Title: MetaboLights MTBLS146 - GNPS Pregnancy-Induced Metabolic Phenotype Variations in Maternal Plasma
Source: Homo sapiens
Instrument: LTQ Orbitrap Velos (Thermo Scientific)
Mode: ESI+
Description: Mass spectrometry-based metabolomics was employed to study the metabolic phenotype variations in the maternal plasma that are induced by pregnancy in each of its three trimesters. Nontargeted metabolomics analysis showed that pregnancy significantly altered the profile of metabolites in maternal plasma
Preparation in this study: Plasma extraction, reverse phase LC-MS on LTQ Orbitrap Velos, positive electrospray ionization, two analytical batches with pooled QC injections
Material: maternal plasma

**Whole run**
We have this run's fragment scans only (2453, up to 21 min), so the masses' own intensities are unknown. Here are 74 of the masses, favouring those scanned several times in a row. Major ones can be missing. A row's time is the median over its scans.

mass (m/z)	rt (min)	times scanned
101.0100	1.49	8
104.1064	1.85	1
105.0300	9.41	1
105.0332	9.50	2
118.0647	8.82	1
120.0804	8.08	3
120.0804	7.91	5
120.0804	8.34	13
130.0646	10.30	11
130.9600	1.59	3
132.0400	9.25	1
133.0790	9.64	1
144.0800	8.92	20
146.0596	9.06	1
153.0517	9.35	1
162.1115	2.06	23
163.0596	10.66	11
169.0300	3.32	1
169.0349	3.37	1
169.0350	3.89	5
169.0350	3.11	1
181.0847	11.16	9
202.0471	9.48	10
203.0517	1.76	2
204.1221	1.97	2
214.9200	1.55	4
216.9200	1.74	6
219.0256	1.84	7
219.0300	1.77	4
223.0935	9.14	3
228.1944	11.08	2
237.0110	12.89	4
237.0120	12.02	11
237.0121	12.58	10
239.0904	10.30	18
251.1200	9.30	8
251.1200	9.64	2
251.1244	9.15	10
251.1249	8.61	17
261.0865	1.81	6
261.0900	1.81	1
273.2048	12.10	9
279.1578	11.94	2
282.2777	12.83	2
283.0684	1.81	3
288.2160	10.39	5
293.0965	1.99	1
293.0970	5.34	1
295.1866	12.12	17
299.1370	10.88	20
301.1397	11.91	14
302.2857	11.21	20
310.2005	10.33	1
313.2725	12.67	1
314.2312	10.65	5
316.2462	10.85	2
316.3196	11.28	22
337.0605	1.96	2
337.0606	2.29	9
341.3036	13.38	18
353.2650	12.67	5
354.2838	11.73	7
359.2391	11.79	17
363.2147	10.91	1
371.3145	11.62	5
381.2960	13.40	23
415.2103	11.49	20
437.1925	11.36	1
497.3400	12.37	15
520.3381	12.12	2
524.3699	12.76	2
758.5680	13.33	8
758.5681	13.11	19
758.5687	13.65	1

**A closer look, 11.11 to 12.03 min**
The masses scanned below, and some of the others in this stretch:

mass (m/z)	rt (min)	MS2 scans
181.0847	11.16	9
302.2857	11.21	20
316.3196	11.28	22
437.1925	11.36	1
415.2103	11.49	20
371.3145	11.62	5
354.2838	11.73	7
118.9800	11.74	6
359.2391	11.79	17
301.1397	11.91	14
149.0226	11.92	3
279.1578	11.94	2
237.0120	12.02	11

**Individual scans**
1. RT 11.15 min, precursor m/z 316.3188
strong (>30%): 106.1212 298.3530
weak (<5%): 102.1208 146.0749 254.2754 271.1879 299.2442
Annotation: Ion formula probably C19H42NO2+. This scan alone may not settle the call. Some main peaks are unassigned, so the spectrum may be mixed.

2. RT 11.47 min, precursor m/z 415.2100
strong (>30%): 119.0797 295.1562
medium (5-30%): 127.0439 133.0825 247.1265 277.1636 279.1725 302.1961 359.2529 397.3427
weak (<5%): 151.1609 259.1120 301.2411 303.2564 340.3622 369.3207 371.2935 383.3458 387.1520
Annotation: Ion formula probably C22H32NaO6+. This scan alone may not settle the call. Some main peaks are unassigned, so the spectrum may be mixed.

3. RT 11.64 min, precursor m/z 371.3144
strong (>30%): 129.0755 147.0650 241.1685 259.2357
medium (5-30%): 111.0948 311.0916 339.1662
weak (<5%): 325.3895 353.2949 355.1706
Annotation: Ion formula probably C22H43O4+. This scan alone may not settle the call. Some main peaks are unassigned, so the spectrum may be mixed.

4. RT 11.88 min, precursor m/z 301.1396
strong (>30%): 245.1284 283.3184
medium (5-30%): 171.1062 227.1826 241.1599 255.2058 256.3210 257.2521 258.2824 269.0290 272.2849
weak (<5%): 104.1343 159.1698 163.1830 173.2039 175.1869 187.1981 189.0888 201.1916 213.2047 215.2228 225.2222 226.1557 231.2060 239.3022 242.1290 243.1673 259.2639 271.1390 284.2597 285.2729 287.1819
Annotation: Composition C16H22NaO4+; not identified further. Another ion of the same compound would help confirm this. Some main peaks are unassigned, so the spectrum may be mixed.

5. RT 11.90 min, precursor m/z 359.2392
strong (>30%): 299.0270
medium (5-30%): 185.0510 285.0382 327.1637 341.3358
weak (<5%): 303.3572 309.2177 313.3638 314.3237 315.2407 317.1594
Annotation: Reads as siloxane background ion. This scan alone may not settle the call. Estimated probability 0.93.

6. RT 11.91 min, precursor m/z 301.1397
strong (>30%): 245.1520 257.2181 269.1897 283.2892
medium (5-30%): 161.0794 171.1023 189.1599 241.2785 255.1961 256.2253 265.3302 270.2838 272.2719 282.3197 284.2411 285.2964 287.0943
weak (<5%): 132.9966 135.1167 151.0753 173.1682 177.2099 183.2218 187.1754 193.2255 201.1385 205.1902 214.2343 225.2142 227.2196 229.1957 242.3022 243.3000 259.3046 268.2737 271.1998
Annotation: Composition C16H22NaO4+; not identified further. Another ion of the same compound would help confirm this. Some main peaks are unassigned, so the spectrum may be mixed.

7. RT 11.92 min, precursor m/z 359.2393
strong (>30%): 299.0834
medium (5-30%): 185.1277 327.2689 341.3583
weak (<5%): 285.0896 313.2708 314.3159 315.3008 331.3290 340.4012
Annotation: Reads as siloxane background ion. This scan alone may not settle the call. Estimated probability 0.93.

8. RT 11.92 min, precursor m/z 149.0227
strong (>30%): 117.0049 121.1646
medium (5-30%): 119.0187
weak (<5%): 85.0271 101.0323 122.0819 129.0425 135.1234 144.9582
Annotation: Composition C8H5O3+; not identified further. May be an in-source fragment. Some main peaks are unassigned, so the spectrum may be mixed.

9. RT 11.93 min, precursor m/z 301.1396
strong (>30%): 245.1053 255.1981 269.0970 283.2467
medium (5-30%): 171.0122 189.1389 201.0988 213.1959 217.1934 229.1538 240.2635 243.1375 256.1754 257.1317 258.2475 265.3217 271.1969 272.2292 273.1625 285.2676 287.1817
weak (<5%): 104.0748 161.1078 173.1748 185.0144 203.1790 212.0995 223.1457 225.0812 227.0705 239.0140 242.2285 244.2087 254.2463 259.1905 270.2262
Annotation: Composition C16H22NaO4+; not identified further. Another ion of the same compound would help confirm this. Some main peaks are unassigned, so the spectrum may be mixed.

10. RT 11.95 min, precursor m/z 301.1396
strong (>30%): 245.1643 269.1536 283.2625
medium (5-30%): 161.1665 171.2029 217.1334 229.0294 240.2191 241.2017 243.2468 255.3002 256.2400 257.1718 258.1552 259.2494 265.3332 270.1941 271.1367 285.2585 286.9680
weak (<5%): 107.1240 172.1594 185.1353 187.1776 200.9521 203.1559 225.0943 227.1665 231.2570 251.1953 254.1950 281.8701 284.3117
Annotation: Composition C16H22NaO4+; not identified further. Another ion of the same compound would help confirm this. Some main peaks are unassigned, so the spectrum may be mixed.

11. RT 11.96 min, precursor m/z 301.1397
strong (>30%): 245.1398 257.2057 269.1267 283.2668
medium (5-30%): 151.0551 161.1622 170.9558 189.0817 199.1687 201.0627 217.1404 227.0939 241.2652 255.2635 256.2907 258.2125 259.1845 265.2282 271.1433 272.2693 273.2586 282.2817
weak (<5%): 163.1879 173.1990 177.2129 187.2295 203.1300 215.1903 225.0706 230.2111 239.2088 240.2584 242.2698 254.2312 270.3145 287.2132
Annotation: Composition C16H22NaO4+; not identified further. Another ion of the same compound would help confirm this. Some main peaks are unassigned, so the spectrum may be mixed.

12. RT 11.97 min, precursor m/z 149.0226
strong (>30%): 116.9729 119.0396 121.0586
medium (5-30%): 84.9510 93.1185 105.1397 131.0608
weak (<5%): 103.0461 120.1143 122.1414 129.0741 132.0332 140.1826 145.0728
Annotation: Ion formula probably C8H5O3+. May be an in-source fragment. Some main peaks are unassigned, so the spectrum may be mixed.

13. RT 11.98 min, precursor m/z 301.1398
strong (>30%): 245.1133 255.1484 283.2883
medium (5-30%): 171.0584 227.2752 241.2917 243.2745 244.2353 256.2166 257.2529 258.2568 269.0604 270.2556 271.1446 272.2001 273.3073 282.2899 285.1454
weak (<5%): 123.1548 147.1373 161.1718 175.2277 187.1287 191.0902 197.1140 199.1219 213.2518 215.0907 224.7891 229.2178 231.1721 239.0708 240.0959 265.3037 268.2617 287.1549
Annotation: Composition C16H22NaO4+; not identified further. Another ion of the same compound would help confirm this. Some main peaks are unassigned, so the spectrum may be mixed.

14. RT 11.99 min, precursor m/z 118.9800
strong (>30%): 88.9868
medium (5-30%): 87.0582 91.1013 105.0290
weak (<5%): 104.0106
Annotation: Reads as inorganic or metal-containing ion. This scan alone may not settle the call. Estimated probability 0.78.

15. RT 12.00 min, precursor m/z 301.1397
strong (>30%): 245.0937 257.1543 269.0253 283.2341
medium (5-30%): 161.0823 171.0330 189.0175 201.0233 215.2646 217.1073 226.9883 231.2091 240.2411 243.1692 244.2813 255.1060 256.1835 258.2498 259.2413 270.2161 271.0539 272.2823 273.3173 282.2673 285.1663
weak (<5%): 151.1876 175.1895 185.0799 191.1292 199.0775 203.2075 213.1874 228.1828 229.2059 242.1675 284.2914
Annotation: Ion formula probably C16H22NaO4+. Another ion of the same compound would help confirm this. Some main peaks are unassigned, so the spectrum may be mixed.

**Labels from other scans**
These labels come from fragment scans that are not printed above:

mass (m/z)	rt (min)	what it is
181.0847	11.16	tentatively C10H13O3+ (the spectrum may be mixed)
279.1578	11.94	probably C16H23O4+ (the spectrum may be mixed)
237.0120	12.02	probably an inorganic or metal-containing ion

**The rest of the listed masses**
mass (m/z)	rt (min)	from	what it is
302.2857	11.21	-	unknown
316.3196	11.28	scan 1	tentatively C19H42NO2+ (the spectrum may be mixed)
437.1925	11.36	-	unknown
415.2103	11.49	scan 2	tentatively C22H32NaO6+ (the spectrum may be mixed)
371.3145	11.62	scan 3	tentatively C22H43O4+ (the spectrum may be mixed)
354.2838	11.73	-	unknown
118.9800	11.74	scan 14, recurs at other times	probably an inorganic or metal-containing ion (perhaps background, or a peak's tail)
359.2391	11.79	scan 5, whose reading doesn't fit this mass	unknown
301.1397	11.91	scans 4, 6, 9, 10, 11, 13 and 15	probably C16H22NaO4+ (the spectrum may be mixed)
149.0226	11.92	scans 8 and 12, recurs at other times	probably C8H5O3+ (the spectrum may be mixed) (perhaps background, or a peak's tail)